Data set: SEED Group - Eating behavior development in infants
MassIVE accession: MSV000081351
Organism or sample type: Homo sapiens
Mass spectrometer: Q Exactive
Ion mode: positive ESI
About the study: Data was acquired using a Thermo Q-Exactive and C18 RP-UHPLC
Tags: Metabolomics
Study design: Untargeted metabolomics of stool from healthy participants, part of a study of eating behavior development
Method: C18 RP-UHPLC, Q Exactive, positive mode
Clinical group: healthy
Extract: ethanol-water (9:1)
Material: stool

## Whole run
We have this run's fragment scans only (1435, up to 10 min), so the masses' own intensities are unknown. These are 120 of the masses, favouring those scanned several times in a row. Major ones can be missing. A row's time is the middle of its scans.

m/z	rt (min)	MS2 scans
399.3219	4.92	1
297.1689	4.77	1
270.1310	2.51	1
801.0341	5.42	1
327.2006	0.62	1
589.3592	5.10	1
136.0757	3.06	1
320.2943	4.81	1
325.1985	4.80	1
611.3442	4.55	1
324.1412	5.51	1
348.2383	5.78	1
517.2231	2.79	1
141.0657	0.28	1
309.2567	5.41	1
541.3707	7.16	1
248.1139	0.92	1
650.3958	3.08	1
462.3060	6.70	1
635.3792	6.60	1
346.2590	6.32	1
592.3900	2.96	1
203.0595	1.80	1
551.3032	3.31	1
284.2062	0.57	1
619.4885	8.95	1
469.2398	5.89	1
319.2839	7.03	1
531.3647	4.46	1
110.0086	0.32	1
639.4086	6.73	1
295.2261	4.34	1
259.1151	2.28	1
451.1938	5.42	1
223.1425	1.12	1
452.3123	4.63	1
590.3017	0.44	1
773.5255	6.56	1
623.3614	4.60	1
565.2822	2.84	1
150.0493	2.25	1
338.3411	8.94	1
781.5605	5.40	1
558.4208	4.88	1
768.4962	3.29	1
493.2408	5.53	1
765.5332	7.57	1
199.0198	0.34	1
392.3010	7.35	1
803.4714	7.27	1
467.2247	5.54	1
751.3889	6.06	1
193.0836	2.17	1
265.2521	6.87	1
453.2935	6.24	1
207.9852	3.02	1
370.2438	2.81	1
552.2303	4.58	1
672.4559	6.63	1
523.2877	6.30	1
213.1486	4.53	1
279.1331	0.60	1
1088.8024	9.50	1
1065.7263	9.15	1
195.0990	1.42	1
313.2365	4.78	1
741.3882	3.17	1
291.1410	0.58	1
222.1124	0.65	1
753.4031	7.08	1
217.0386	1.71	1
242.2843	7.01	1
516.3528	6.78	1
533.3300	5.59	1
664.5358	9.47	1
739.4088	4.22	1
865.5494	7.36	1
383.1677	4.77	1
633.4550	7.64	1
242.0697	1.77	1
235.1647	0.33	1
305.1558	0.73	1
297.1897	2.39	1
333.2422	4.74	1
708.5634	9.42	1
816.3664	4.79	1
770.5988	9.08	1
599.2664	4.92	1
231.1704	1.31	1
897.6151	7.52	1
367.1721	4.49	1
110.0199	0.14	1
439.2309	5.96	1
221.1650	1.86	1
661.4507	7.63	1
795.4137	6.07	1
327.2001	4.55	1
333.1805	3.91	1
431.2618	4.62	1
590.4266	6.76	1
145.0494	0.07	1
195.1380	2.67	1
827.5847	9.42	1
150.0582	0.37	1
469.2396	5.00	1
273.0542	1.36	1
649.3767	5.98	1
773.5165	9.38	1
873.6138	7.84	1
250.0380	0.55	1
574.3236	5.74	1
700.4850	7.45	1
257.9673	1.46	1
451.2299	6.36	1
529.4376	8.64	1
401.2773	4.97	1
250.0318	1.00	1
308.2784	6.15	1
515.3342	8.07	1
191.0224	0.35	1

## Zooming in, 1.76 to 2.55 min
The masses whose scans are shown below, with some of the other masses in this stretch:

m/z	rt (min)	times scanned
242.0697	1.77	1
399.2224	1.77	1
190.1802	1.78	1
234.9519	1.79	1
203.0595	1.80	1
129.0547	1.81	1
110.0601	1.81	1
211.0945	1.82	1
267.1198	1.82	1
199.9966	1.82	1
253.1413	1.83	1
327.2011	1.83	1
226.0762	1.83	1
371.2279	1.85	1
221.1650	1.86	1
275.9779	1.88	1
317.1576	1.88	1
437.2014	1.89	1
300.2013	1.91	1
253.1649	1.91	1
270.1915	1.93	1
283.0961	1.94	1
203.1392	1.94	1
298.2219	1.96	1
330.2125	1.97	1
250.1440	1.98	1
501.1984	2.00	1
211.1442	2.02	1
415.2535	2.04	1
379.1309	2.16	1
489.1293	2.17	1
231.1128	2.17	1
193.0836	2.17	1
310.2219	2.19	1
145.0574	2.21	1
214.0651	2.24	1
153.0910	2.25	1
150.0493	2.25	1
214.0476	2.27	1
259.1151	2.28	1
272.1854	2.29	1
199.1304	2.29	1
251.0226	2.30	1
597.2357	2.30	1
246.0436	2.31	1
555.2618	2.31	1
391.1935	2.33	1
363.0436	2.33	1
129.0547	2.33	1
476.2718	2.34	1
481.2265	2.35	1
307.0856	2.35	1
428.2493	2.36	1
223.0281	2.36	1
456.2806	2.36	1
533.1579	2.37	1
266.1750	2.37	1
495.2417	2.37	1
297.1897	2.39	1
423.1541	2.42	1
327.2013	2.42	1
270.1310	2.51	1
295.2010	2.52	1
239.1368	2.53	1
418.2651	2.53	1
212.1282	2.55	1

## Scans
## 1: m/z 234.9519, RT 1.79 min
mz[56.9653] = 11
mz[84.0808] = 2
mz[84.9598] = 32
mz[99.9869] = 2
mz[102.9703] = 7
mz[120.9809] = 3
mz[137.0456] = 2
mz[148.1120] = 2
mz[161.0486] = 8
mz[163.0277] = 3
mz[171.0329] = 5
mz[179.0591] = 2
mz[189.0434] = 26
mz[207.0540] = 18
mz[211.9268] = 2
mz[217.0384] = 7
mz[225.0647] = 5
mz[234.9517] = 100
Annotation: No formula scored well. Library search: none.

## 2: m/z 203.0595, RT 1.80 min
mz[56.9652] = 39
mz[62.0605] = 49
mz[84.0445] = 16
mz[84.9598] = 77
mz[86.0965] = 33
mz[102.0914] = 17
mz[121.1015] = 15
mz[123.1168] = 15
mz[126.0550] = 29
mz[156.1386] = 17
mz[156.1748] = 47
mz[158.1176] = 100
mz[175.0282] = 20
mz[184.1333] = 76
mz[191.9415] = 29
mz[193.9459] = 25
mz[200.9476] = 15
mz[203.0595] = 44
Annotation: Likely calcium adduct ion: CaC7H15O4+. A better scan would help confirm this. Estimated probability 0.68.

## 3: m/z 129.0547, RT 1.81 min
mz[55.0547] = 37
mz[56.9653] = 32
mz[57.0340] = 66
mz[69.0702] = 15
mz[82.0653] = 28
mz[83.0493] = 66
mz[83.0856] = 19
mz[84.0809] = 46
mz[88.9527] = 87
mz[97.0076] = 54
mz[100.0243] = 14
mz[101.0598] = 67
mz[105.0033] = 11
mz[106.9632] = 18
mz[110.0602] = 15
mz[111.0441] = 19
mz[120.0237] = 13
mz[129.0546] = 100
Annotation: Neutral losses: H2O to 111.0441, CO to 101.0598, CH2O2 to 83.0493, C2H2O3 to 55.0547. Low-mass fragments fit 111.0441 C6H7O2+, 101.0598 C5H9O2+, 83.0493 C5H7O+, 69.0702 C5H9+, 57.0340 C3H5O+, 55.0547 C4H7+. No formula scored well. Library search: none.

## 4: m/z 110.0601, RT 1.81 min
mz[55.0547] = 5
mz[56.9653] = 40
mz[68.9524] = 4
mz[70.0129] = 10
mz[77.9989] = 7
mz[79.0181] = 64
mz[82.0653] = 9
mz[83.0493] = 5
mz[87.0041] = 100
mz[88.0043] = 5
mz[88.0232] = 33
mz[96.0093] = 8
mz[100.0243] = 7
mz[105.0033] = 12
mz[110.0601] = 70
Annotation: Tentative composition C6H8NO+. May be an in-source fragment. Some main peaks are unassigned, so the spectrum may be mixed.

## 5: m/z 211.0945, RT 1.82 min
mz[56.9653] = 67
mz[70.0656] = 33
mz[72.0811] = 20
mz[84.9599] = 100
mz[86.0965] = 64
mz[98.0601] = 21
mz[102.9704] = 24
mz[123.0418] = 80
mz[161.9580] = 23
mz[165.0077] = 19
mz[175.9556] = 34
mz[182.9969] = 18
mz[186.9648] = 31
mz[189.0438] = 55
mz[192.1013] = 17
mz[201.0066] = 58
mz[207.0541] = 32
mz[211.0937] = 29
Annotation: Low-mass fragments fit 72.0811 C4H10N+, 70.0656 C4H8N+. Often a marker: 70.0656 (proline immonium); isomers are possible. No formula scored well. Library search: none.

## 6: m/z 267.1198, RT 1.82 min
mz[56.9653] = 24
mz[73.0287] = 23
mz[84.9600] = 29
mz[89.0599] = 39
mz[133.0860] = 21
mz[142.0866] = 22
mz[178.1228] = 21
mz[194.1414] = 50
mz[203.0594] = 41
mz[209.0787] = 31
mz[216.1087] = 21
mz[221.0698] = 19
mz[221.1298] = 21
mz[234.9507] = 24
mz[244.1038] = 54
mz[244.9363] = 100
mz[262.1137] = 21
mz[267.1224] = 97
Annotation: Low-mass fragments fit 89.0599 C4H9O2+, 73.0287 C3H5O2+. Often a marker: 89.0599 (polyethylene glycol unit); isomers are possible. No formula scored well. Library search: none.

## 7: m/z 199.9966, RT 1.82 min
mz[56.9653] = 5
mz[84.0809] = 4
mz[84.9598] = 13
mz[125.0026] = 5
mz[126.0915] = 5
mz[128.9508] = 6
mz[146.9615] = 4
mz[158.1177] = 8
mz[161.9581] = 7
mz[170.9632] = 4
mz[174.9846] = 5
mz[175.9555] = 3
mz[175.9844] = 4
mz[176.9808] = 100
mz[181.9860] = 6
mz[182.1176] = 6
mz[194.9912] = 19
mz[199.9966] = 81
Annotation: Likely inorganic or metal-containing ion. Estimated probability 0.80.

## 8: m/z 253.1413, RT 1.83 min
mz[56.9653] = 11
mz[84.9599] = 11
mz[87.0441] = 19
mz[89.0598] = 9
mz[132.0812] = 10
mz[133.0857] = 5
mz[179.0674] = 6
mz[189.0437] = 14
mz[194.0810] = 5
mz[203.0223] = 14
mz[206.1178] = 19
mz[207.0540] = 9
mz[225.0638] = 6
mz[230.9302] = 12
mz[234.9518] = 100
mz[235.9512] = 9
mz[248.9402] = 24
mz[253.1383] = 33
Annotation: Low-mass fragments fit 132.0812 C9H10N+, 89.0598 C4H9O2+, 87.0441 C4H7O2+. No formula scored well. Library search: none.

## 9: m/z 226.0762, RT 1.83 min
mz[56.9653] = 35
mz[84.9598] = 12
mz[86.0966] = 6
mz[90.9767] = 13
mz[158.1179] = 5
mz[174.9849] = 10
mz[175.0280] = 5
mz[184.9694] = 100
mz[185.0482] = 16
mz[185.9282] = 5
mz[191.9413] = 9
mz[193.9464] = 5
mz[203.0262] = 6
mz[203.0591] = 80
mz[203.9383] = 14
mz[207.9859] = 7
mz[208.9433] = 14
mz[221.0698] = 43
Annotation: Low-mass fragments fit 86.0966 C5H12N+. No formula scored well. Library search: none.

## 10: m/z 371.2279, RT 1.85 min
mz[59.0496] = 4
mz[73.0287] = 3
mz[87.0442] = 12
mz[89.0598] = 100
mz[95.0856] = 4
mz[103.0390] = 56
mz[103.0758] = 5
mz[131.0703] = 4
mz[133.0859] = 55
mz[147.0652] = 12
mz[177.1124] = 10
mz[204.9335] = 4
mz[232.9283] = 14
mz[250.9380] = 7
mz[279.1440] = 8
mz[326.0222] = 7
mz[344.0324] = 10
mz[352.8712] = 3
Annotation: Likely Octaethylene glycol, OCCOCCOCCOCCOCCOCCOCCOCCO (C16H34O9, [M+H]+). Estimated probability 0.86.
Candidates for C16H34O9 [M+H]+, with the chance of each:
86% Octaethylene glycol, OCCOCCOCCOCCOCCOCCOCCOCCO
14% none of these
Fragment ions:
177.1124 = C8H17O4+
147.0652 = C6H11O4+
131.0703 = C6H11O3+
103.0758 = C5H11O2+
103.0390 = C4H7O3+
95.0856 = C7H11+
89.0598 = C4H9O2+
87.0442 = C4H7O2+

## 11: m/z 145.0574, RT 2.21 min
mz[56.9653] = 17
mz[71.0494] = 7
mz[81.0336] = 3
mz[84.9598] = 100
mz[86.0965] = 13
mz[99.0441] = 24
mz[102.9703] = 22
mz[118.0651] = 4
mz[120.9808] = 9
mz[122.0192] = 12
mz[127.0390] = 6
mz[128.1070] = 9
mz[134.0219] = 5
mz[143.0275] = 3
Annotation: Low-mass fragments fit 71.0494 C4H7O+. No formula scored well. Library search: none.

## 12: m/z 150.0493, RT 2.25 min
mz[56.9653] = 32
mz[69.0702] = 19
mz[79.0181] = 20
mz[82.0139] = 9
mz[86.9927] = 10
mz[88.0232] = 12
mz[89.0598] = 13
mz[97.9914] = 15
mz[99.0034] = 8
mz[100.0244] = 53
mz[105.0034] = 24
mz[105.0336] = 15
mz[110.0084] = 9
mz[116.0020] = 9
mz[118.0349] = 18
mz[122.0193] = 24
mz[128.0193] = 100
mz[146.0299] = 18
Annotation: Neutral losses: C2H4 to 122.0193. No formula scored well. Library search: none.

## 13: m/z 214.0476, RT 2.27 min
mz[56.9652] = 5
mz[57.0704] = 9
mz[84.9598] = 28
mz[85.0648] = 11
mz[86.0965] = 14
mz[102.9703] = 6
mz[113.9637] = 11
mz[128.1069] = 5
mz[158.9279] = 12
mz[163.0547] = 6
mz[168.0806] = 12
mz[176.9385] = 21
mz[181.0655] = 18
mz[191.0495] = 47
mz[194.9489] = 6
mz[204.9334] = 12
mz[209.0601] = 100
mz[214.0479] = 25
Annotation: Tentative composition C10H9NNaO3+. This ion alone may not settle the call. Some main peaks are unassigned, so the spectrum may be mixed.

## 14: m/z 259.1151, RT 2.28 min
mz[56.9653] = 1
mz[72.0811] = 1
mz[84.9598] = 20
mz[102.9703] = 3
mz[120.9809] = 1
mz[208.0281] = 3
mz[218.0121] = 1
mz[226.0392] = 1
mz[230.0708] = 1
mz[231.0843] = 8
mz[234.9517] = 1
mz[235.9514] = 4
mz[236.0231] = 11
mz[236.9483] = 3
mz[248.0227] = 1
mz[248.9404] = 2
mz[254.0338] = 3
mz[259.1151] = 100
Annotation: Composition C10H20NaO6+; not identified further. This ion alone may not settle the call.

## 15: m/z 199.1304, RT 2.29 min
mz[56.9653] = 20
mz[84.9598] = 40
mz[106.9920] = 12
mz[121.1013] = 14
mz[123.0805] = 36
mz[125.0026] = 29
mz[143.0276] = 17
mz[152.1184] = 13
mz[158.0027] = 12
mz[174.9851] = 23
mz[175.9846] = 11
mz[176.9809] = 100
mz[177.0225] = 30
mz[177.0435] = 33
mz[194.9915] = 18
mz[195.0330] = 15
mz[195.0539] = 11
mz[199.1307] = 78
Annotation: Low-mass fragments fit 123.0805 C8H11O+. No formula scored well. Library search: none.

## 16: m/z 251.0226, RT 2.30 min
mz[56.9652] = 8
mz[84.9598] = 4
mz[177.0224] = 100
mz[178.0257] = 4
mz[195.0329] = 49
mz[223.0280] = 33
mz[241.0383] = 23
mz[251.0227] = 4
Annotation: Likely calcium adduct ion: CaC10H11O5+. Estimated probability 0.95.

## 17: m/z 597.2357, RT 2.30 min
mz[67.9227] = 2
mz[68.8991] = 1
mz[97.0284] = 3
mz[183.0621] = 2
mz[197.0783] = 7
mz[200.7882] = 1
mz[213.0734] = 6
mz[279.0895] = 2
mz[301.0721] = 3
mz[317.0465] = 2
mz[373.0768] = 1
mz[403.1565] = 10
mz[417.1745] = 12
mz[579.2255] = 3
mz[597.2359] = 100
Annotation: Tentative composition C23H42NaO16+. This ion alone may not settle the call. Estimated probability 0.53.
Fragment ions:
597.2359 = C23H42NaO16+ precursor
579.2255 = C23H40NaO15+ loss of H2O
417.1745 = C17H30NaO10+
403.1565 = C16H28NaO10+
317.0465 = C10H14NaO10+
301.0721 = C16H13O6+
213.0734 = C8H14NaO5+
197.0783 = C8H14NaO4+
183.0621 = C7H12NaO4+
97.0284 = C5H5O2+

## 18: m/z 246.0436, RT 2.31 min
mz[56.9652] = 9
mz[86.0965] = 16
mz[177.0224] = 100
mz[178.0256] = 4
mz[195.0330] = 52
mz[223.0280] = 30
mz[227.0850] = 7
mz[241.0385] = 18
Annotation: Likely calcium adduct ion: CaC11H12NO3+. Estimated probability 0.63.

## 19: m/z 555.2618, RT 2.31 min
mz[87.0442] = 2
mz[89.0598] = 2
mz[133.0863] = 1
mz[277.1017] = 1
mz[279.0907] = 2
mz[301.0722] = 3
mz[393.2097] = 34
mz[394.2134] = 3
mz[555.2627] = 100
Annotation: Likely formula C22H44O14 ([M+Na]+, ion C22H44NaO14+). Estimated probability 0.76.
Candidates for C22H44O14 [M+Na]+, with the chance of each:
18% OCCOCCOCCOCCOCCOCCOCCOCCOC1OC(CO)C(O)C(O)C1O (in silico)
82% none of these
Fragment ions:
555.2627 = C22H44NaO14+ precursor
393.2097 = C16H34NaO9+
89.0598 = C4H9O2+
87.0442 = C4H7O2+

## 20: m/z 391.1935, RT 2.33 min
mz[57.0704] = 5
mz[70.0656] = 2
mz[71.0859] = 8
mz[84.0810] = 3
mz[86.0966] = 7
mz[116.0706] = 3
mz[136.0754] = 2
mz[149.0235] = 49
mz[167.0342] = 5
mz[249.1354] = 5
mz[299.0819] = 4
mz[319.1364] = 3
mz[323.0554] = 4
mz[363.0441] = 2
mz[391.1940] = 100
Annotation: Low-mass fragments fit 116.0706 C5H10NO2+, 86.0966 C5H12N+, 84.0810 C5H10N+, 71.0859 C5H11+, 57.0704 C4H9+. Often a marker: 86.0966 (leucine or isoleucine immonium); isomers are possible. No formula scored well. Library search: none.

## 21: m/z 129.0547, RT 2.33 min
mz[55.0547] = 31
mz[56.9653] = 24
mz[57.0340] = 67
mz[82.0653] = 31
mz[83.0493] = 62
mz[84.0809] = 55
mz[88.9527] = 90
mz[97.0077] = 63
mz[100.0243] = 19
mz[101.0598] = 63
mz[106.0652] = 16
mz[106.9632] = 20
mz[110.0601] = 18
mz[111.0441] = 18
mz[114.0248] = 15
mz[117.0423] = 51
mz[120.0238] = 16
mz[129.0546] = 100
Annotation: Neutral losses: H2O to 111.0441, CO to 101.0598, CH2O2 to 83.0493, C2H2O3 to 55.0547. Low-mass fragments fit 111.0441 C6H7O2+, 106.0652 C7H8N+, 101.0598 C5H9O2+, 83.0493 C5H7O+, 57.0340 C3H5O+, 55.0547 C4H7+. No formula scored well. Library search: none.

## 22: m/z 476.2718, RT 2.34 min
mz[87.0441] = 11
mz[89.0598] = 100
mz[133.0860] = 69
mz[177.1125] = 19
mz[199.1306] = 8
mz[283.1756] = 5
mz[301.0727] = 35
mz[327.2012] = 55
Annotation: Likely formula C19H38O12 ([M+NH4]+, ion C19H42NO12+). Estimated probability 0.77.
Candidates for C19H38O12 [M+NH4]+, with the chance of each:
14% OCCOCCOCCOCCOCCOCCOCCOC1OCC(O)C(O)C1O (in silico)
3% OCCOCCOCCOCCOCCOCCOCCOC1OC(CO)C(O)C1O (in silico)
83% none of these
Fragment ions:
327.2012 = C14H31O8+
283.1756 = C12H27O7+
177.1125 = C8H17O4+
89.0598 = C4H9O2+
87.0441 = C4H7O2+

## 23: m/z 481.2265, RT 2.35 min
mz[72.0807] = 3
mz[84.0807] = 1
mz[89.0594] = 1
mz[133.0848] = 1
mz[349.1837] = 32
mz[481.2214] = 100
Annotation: Appears at about the same time as scan 22, and the two masses fit one molecule, C19H38O12, as [M+NH4]+ there and [M+Na]+ here. Without that clue: Neutral losses: C5H8O4 to 349.1837. Low-mass fragments fit 72.0807 C4H10N+. No formula scored well. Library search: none.

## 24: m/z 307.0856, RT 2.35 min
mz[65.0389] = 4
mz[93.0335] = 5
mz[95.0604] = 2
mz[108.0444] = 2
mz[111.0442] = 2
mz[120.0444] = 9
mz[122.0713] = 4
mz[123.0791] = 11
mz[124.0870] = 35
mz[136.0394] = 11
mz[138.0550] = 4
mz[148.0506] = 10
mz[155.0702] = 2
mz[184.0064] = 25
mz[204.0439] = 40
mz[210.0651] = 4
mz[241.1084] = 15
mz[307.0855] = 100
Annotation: Likely Cc1cc(C)nc(NS(=O)(=O)c2ccc(NC=O)cc2)n1 (C13H14N4O3S, [M+H]+). Estimated probability 0.73. Class: Benzene and substituted derivatives.
Candidates for C13H14N4O3S [M+H]+, with the chance of each:
73% Cc1cc(C)nc(NS(=O)(=O)c2ccc(NC=O)cc2)n1
27% none of these
Fragment ions:
307.0855 = C13H15N4O3S+ precursor
241.1084 = C13H13N4O+ loss of H2O2S
204.0439 = C6H10N3O3S+
184.0064 = C7H6NO3S+
155.0702 = C8H11O3+
148.0506 = C7H6N3O+
138.0550 = C7H8NO2+
136.0394 = C7H6NO2+
124.0870 = C6H10N3+
123.0791 = C6H9N3+•
122.0713 = C6H8N3+
120.0444 = C7H6NO+
111.0442 = C6H7O2+
108.0444 = C6H6NO+
95.0604 = C5H7N2+
93.0335 = C6H5O+
65.0389 = C5H5+

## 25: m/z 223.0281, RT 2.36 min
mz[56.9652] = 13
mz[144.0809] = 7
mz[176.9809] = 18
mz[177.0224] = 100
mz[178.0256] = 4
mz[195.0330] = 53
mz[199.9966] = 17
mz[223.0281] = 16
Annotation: Likely calcium adduct ion: CaC9H11O4+. Estimated probability 0.56.

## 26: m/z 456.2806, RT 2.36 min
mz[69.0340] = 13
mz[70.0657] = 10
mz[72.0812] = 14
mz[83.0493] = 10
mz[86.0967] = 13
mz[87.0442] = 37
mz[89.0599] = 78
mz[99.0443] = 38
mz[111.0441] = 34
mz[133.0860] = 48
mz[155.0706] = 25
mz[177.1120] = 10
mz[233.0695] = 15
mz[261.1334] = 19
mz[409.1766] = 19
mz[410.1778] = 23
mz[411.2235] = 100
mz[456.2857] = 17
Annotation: Neutral losses: C2H7N to 411.2235. Tentative formulas, best first: C20H42NO10+, score 0.56. Assuming C20H42NO10+: assigned ions: 411.2235 C18H35O10+, 177.1120 C8H17O4+, 155.0706 C8H11O3+, 111.0441 C6H7O2+, 99.0443 C5H7O2+, 89.0599 C4H9O2+, 87.0442 C4H7O2+, 83.0493 C5H7O+, 69.0340 C4H5O+. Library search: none.

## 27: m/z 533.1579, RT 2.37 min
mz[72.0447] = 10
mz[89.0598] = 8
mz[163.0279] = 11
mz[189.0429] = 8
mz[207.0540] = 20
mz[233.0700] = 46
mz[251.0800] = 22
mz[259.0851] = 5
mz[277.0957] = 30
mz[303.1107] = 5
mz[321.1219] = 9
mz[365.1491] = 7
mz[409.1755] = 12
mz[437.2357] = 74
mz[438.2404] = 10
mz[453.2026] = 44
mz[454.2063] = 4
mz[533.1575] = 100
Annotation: Neutral losses: SO3 to 453.2026. Low-mass fragments fit 89.0598 C4H9O2+, 72.0447 C3H6NO+. No formula scored well. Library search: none.

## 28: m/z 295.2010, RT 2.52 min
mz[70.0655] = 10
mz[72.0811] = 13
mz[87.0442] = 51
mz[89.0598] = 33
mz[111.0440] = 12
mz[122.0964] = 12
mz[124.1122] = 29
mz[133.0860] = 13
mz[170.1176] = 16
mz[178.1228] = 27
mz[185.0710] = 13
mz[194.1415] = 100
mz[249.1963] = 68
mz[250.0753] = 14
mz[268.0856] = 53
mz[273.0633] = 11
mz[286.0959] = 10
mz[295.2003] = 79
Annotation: Tentative composition C16H27N2O3+. Estimated probability 0.76.
Fragment ions:
295.2003 = C16H27N2O3+ precursor
249.1963 = C15H25N2O+ loss of CH2O2
194.1415 = C11H18N2O+•
178.1228 = C11H16NO+
170.1176 = C9H16NO2+
124.1122 = C8H14N+
122.0964 = C8H12N+
111.0440 = C6H7O2+
87.0442 = C4H7O2+
72.0811 = C4H10N+
70.0655 = C4H8N+

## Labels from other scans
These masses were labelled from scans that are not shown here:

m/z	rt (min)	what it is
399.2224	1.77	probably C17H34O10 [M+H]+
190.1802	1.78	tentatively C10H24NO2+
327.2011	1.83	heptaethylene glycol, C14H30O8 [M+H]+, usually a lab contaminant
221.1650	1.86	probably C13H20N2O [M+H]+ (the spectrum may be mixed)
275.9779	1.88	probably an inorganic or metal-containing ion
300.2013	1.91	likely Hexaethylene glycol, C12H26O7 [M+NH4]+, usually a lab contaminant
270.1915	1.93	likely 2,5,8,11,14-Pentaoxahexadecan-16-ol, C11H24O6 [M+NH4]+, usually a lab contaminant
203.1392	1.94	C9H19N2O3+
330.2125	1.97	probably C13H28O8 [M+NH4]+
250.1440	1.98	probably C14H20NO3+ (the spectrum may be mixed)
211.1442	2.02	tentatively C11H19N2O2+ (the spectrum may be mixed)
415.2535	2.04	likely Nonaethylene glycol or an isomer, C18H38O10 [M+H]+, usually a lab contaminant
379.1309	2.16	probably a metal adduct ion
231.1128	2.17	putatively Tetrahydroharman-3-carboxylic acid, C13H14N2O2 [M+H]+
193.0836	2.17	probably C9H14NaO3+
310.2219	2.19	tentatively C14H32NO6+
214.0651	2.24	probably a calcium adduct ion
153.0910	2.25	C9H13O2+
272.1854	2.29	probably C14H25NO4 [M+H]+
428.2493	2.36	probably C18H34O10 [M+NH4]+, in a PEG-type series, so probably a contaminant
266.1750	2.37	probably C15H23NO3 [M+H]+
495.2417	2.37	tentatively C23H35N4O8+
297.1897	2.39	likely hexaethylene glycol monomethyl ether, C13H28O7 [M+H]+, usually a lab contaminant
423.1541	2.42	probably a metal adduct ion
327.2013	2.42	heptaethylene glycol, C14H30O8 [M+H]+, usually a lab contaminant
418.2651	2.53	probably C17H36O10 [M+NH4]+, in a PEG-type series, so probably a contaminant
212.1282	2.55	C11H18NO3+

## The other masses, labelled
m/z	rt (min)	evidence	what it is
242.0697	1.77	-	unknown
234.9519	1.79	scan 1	unknown
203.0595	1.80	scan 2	probably a calcium adduct ion
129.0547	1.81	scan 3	unknown
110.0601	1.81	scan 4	tentatively C6H8NO+ (the spectrum may be mixed)
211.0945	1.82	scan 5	unknown
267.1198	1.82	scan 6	unknown
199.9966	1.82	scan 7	probably an inorganic or metal-containing ion
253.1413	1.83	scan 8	unknown
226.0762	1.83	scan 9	unknown
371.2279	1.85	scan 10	likely Octaethylene glycol, C16H34O9 [M+H]+, usually a lab contaminant
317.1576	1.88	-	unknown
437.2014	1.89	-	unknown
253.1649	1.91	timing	probably [M+H]+ of the molecule that gives 270.1915 (likely 2,5,8,11,14-Pentaoxahexadecan-16-ol), usually a lab contaminant
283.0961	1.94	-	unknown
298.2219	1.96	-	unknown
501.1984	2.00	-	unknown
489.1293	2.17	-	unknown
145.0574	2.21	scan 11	unknown
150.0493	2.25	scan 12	unknown
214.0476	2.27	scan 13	tentatively C10H9NNaO3+ (the spectrum may be mixed)
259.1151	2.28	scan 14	probably C10H20NaO6+
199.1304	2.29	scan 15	unknown
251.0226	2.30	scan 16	probably a calcium adduct ion
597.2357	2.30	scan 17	tentatively C23H42NaO16+
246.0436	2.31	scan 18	probably a calcium adduct ion
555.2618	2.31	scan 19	probably C22H44O14 [M+Na]+
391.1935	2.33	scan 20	unknown
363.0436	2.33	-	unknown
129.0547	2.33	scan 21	unknown
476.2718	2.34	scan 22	probably C19H38O12 [M+NH4]+
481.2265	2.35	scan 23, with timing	probably [M+Na]+ of the molecule that gives 476.2718 (C19H38O12)
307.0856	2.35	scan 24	likely Cc1cc(C)nc(NS(=O)(=O)c2ccc(NC=O)cc2)n1, C13H14N4O3S [M+H]+
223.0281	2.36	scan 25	probably a calcium adduct ion
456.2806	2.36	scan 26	unknown
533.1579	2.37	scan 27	unknown
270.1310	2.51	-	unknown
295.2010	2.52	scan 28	tentatively C16H27N2O3+
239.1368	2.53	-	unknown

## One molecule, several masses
- At 1.93 min, 2 masses probably come from one molecule, likely 2,5,8,11,14-Pentaoxahexadecan-16-ol (C11H24O6), usually a lab contaminant: 270.1915 [M+NH4]+ and 253.1649 [M+H]+.
- At 2.34 min, 2 masses probably come from one molecule, C19H38O12: 476.2718 [M+NH4]+ and 481.2265 [M+Na]+.